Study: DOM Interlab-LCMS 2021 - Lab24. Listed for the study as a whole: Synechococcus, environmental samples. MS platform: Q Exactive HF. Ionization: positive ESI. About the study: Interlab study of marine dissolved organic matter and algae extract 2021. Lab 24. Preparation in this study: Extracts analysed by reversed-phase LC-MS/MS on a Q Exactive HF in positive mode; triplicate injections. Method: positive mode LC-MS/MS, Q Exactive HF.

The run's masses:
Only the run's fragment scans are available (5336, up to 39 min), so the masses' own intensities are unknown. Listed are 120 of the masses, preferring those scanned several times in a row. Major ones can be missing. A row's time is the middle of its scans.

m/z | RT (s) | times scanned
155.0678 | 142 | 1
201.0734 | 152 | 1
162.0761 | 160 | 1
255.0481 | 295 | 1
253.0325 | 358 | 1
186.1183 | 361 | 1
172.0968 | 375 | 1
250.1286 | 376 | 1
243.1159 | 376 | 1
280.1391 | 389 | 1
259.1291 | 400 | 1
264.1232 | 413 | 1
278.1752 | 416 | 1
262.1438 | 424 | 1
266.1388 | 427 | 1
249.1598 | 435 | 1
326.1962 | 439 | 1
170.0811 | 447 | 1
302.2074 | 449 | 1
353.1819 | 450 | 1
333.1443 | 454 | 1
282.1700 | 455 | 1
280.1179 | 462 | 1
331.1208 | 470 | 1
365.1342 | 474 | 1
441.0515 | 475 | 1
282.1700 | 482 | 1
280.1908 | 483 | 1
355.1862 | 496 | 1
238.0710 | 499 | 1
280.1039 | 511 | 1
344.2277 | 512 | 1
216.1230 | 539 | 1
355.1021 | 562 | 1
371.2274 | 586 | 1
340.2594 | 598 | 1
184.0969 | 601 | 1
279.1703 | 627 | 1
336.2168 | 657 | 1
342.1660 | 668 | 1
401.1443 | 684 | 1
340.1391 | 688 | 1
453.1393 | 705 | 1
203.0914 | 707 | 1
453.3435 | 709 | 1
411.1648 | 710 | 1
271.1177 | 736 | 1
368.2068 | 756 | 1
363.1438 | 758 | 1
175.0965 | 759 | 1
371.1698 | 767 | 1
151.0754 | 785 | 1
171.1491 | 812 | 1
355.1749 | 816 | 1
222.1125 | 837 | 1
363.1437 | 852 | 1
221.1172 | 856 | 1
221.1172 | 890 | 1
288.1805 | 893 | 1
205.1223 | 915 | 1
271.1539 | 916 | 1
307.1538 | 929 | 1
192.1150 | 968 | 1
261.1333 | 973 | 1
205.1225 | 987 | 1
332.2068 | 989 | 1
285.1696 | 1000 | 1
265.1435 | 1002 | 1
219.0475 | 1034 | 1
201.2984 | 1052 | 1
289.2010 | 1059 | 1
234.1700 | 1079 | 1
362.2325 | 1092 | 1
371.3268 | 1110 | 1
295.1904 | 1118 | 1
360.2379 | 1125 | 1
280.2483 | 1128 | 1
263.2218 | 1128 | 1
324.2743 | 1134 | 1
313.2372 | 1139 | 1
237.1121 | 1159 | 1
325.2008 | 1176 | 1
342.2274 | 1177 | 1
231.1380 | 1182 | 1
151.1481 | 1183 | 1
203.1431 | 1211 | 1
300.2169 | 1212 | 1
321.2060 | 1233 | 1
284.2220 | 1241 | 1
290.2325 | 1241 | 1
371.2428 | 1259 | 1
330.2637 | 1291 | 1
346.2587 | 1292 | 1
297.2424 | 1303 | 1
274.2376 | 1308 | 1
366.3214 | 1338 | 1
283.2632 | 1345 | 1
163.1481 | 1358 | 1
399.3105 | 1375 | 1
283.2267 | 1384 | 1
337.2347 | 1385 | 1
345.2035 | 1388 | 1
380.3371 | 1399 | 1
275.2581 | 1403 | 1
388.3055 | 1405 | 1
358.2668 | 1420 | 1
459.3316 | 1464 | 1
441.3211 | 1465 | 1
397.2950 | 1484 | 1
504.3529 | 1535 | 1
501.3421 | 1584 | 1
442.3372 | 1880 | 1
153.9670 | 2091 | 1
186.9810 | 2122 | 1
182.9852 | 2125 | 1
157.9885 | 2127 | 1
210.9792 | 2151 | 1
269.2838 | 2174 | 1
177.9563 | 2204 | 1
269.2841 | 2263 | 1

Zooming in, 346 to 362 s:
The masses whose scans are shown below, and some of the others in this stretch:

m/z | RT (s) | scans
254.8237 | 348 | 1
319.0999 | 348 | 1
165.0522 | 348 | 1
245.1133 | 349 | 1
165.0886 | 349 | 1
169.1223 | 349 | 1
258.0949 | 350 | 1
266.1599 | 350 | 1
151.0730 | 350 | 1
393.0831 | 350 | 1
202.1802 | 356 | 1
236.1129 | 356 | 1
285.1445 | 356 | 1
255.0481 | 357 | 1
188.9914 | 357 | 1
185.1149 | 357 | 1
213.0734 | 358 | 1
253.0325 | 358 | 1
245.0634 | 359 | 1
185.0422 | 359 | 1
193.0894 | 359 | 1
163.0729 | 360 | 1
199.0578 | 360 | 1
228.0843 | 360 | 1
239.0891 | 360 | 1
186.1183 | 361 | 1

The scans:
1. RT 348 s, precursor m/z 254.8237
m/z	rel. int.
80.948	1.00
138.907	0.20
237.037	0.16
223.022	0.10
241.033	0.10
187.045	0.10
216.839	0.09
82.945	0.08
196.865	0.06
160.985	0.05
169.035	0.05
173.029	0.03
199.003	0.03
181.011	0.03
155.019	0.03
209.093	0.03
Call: Likely salt cluster ion: Cl4Na5+.

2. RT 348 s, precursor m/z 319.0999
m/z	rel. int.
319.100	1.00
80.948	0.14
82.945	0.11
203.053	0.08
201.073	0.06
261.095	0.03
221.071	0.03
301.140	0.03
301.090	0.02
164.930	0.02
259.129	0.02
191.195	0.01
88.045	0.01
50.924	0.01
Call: Likely formula C11H20O9 ([M+Na]+, ion C11H20NaO9+).

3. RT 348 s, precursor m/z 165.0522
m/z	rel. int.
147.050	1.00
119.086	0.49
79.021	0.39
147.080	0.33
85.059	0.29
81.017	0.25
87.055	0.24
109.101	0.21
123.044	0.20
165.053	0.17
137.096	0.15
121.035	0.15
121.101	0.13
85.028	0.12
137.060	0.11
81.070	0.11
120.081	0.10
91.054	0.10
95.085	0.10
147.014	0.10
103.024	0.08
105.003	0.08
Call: Fragments with one fitting formula: 123.044 C7H7O2+, 85.028 C4H5O2+, 81.070 C6H9+.

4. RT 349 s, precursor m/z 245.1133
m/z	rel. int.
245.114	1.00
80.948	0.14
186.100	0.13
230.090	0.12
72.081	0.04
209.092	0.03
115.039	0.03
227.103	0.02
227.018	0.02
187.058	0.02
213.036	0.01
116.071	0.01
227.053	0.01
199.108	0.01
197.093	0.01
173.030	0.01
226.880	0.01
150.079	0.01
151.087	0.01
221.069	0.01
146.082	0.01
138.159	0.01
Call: Composition C10H17N2O5+; not identified further. Likely class: Carboxylic acids and derivatives.
Assigned peaks:
- 72.081: C4H10N+
- 115.039: C5H7O3+
- 116.071: C5H10NO2+
- 151.087: C8H11N2O+ (loss of C2H6O4)
- 197.093: C9H13N2O3+ (loss of CH4O2)
- 199.108: C9H15N2O3+ (loss of CH2O2)
- 209.092: C10H13N2O3+ (loss of 2 H2O)
- 227.103: C10H15N2O4+ (loss of H2O)
- 230.090: C9H14N2O5+•
- 245.114: C10H17N2O5+ (precursor)

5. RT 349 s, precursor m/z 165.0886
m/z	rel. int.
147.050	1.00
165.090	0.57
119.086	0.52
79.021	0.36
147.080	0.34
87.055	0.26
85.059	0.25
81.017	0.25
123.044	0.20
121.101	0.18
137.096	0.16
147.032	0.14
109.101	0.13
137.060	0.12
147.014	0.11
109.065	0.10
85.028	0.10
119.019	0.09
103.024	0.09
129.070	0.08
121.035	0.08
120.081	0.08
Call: Fragments with one fitting formula: 120.081 C8H10N+, 109.101 C8H13+, 109.065 C7H9O+, 85.028 C4H5O2+.

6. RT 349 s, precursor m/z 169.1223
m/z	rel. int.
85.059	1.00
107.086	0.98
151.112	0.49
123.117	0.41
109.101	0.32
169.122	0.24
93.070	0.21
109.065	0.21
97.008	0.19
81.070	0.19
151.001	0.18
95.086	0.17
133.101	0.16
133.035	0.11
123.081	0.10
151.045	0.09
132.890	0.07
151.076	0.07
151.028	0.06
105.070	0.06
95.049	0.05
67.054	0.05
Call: Likely formula C10H16O2 ([M+H]+, ion C10H17O2+).
Assigned peaks:
- 67.054: C5H7+
- 81.070: C6H9+ (loss of C4H8O2)
- 93.070: C7H9+ (loss of C3H8O2)
- 95.049: C6H7O+ (loss of C4H10O)
- 95.086: C7H11+ (loss of C3H6O2)
- 105.070: C8H9+
- 107.086: C8H11+ (loss of C2H6O2)
- 109.065: C7H9O+ (loss of C3H8O)
- 109.101: C8H13+ (loss of C2H4O2)
- 123.081: C8H11O+ (loss of C2H6O)
- 123.117: C9H15+ (loss of CH2O2)
- 133.101: C10H13+ (loss of 2 H2O)
- 151.112: C10H15O+ (loss of H2O)
- 169.122: C10H17O2+ (precursor)

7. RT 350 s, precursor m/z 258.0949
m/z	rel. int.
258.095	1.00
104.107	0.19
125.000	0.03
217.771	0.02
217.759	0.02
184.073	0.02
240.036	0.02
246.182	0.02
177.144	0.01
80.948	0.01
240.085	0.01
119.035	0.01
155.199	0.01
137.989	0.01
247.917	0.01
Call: [M+Na]+ of C9H17NO6; a weak lead is Methyl 2-acetamido-2-deoxy-glucopyranoside, COC1OC(CO)C(O)C(O)C1NC(C)=O or something close to it. Likely class: Organooxygen compounds. This ion alone may not settle the call.
Assigned peaks:
- 104.107: C5H14NO+
- 240.085: C9H15NNaO5+ (loss of H2O)
- 258.095: C9H17NNaO6+ (precursor)

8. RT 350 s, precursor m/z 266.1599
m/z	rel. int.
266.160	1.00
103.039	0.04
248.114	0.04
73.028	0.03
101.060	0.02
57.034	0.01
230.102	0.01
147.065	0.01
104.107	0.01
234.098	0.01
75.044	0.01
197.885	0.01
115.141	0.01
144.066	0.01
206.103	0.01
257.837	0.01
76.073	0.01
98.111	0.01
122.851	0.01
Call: Neutral losses: C6H10O5 to 104.107. Fragments with one fitting formula: 147.065 C6H11O4+, 104.107 C5H14NO+, 103.039 C4H7O3+, 101.060 C5H9O2+, 75.044 C3H7O2+, 73.028 C3H5O2+, 57.034 C3H5O+.

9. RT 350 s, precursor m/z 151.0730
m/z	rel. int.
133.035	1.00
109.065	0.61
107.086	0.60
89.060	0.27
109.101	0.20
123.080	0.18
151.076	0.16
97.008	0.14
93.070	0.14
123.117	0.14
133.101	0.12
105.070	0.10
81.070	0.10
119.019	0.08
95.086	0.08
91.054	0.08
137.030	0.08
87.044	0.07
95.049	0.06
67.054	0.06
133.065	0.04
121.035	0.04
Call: Composition C9H11O2+; not identified further.

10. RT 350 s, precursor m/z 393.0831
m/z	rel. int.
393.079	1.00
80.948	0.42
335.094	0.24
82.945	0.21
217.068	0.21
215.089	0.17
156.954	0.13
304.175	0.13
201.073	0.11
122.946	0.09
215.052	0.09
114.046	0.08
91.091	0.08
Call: Reads as metal adduct ion.

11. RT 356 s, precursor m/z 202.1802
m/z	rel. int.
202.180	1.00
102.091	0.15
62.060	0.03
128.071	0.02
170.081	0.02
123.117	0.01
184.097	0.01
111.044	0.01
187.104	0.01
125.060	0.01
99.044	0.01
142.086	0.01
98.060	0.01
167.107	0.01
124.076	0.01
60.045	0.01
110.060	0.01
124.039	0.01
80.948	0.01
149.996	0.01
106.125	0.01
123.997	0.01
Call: Composition C11H24NO2+; not identified further. This ion alone may not settle the call.
Assigned peaks:
- 99.044: C5H7O2+
- 123.117: C9H15+
- 202.180: C11H24NO2+ (precursor)

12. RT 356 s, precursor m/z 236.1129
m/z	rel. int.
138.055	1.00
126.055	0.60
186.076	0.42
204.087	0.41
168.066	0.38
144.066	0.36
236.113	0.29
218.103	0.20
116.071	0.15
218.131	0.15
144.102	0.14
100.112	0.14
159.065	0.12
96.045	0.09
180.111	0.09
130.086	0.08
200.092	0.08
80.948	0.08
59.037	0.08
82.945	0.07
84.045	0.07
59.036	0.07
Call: Likely formula C9H17NO6 ([M+H]+, ion C9H18NO6+). Likely class: Organooxygen compounds.
Assigned peaks:
- 84.045: C4H6NO+
- 96.045: C5H6NO+
- 100.112: C6H14N+
- 116.071: C5H10NO2+
- 126.055: C6H8NO2+
- 130.086: C6H12NO2+
- 138.055: C7H8NO2+
- 144.066: C6H10NO3+ (loss of C3H8O3)
- 144.102: C7H14NO2+ (loss of C2H4O4)
- 159.065: C7H11O4+ (loss of C2H7NO2)
- 168.066: C8H10NO3+
- 186.076: C8H12NO4+
- 200.092: C9H14NO4+ (loss of 2 H2O)
- 204.087: C8H14NO5+ (loss of CH4O)
- 218.103: C9H16NO5+ (loss of H2O)
- 236.113: C9H18NO6+ (precursor)
Structure candidates for C9H17NO6 [M+H]+, most likely first:
- COC1C(O)C(CO)OC(O)C1NC(C)=O: 0.13
- Methyl 2-acetamido-2-deoxy-glucopyranoside, COC1OC(CO)C(O)C(O)C1NC(C)=O: 0.10
- other: 0.77

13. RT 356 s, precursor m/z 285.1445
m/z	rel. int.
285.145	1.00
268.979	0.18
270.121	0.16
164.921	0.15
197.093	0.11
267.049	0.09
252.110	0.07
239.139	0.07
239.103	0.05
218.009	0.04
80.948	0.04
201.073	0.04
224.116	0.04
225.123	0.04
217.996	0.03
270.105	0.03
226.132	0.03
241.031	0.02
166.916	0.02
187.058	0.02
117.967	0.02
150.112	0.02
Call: Best ion formula, uncertain: C13H21N2O5+.

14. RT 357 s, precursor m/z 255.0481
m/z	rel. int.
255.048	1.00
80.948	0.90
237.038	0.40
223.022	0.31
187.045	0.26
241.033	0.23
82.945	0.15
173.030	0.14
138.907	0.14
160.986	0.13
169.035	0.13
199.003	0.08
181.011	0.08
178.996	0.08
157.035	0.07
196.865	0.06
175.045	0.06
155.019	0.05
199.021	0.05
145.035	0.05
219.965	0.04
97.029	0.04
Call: Neutral losses: H2O to 237.038, CH4O to 223.022.

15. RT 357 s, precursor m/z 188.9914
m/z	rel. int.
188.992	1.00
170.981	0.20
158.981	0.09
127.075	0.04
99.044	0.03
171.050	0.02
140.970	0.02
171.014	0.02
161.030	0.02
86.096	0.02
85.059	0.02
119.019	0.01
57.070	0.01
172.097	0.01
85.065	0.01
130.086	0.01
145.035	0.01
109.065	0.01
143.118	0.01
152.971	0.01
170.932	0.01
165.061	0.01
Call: Neutral losses: H2O to 170.981, CH2O to 158.981.

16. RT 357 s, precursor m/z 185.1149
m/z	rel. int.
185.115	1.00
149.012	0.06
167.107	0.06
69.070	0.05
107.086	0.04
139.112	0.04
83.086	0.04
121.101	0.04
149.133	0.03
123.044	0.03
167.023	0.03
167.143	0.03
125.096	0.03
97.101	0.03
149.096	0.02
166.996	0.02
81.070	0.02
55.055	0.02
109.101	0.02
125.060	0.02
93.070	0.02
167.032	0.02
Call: Best ion formula, uncertain: C8H18NaO3+. A better scan would help confirm this.

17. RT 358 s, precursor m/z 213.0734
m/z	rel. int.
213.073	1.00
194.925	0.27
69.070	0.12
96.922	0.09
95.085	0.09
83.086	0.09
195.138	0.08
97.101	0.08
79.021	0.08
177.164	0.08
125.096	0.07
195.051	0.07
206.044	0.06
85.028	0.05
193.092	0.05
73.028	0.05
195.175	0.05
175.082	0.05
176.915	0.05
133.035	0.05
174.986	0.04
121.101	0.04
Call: Best ion formula, uncertain: C8H14NaO5+. A better scan would help confirm this.

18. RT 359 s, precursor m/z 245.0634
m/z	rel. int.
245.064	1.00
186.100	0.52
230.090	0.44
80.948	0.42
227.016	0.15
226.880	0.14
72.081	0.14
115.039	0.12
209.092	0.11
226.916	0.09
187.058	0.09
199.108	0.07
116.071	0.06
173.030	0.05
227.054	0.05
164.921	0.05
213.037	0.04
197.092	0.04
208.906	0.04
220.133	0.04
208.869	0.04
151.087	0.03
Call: Fragments with one fitting formula: 115.039 C5H7O3+.

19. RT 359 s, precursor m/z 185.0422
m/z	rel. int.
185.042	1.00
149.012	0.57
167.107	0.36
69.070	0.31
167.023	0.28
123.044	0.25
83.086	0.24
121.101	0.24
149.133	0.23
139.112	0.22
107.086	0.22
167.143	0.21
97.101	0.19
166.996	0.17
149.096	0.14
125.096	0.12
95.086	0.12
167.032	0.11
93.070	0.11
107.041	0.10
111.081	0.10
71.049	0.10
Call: Composition C6H10NaO5+; not identified further.

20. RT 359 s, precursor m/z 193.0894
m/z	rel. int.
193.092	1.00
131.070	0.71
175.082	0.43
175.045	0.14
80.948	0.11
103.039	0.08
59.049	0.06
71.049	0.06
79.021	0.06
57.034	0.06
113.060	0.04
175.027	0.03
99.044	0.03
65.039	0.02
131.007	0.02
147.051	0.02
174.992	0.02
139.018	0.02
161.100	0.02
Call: Fragments with one fitting formula: 131.070 C6H11O3+, 103.039 C4H7O3+, 71.049 C4H7O+, 59.049 C3H7O+, 57.034 C3H5O+.

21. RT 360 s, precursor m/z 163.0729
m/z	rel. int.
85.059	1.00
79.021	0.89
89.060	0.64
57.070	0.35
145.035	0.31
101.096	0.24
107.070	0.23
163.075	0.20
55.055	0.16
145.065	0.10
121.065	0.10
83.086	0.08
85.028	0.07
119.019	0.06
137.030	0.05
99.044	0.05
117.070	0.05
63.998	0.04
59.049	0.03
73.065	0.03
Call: Likely formula C10H10O2 ([M+H]+, ion C10H11O2+). Some main peaks are unassigned, so the spectrum may be mixed.

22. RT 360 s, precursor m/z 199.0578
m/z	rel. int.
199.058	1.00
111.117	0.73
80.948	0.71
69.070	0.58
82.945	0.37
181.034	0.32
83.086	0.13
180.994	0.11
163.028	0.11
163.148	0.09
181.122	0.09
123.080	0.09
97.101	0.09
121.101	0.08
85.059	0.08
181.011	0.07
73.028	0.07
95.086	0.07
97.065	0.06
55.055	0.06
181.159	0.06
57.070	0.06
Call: Best ion formula, uncertain: C7H12NaO5+.

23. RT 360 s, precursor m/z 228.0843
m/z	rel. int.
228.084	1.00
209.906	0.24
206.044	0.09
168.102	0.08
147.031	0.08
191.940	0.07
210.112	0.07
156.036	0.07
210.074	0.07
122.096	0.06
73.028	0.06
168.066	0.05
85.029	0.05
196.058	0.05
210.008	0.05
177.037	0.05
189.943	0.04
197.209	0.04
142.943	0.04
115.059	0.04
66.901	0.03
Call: Composition C8H15NNaO5+; not identified further. This ion alone may not settle the call.

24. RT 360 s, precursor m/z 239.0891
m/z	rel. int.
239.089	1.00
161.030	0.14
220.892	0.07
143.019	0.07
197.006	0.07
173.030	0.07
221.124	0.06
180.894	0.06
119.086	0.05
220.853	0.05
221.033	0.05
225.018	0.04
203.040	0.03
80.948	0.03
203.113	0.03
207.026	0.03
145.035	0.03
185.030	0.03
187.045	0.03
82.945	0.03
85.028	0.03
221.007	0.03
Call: Best ion formula, uncertain: C10H16NaO5+. This ion alone may not settle the call.

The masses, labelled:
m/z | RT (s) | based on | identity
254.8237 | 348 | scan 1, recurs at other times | probably a salt cluster ion (perhaps background, or a peak's tail)
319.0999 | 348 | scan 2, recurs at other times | probably C11H20O9 [M+Na]+ (perhaps background, or a peak's tail)
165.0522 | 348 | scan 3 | not assigned
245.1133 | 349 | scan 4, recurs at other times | C10H17N2O5+ (perhaps background, or a peak's tail)
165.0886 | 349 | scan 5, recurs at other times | not assigned (perhaps background, or a peak's tail)
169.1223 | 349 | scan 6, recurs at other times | probably C10H16O2 [M+H]+ (perhaps background, or a peak's tail)
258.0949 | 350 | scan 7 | tentatively Methyl 2-acetamido-2-deoxy-glucopyranoside or an isomer, C9H17NO6 [M+Na]+
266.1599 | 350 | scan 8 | not assigned
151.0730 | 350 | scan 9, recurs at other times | probably C9H11O2+ (perhaps background, or a peak's tail)
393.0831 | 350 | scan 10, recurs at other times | probably a metal adduct ion (perhaps background, or a peak's tail)
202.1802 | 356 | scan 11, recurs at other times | probably C11H24NO2+ (perhaps background, or a peak's tail)
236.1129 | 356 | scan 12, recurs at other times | probably C9H17NO6 [M+H]+ (perhaps background, or a peak's tail)
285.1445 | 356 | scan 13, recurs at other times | tentatively C13H21N2O5+ (perhaps background, or a peak's tail)
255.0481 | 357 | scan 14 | not assigned
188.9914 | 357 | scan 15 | not assigned
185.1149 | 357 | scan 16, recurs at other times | tentatively C8H18NaO3+ (perhaps background, or a peak's tail)
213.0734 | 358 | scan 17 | tentatively C8H14NaO5+
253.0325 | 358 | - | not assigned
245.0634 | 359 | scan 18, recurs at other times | not assigned (perhaps background, or a peak's tail)
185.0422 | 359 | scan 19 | probably C6H10NaO5+
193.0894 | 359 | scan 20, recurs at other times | not assigned (perhaps background, or a peak's tail)
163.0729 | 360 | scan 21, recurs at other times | probably C10H10O2 [M+H]+ (the spectrum may be mixed) (perhaps background, or a peak's tail)
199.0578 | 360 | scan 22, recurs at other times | tentatively C7H12NaO5+ (perhaps background, or a peak's tail)
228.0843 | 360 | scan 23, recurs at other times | probably C8H15NNaO5+ (perhaps background, or a peak's tail)
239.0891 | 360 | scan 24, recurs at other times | tentatively C10H16NaO5+ (perhaps background, or a peak's tail)
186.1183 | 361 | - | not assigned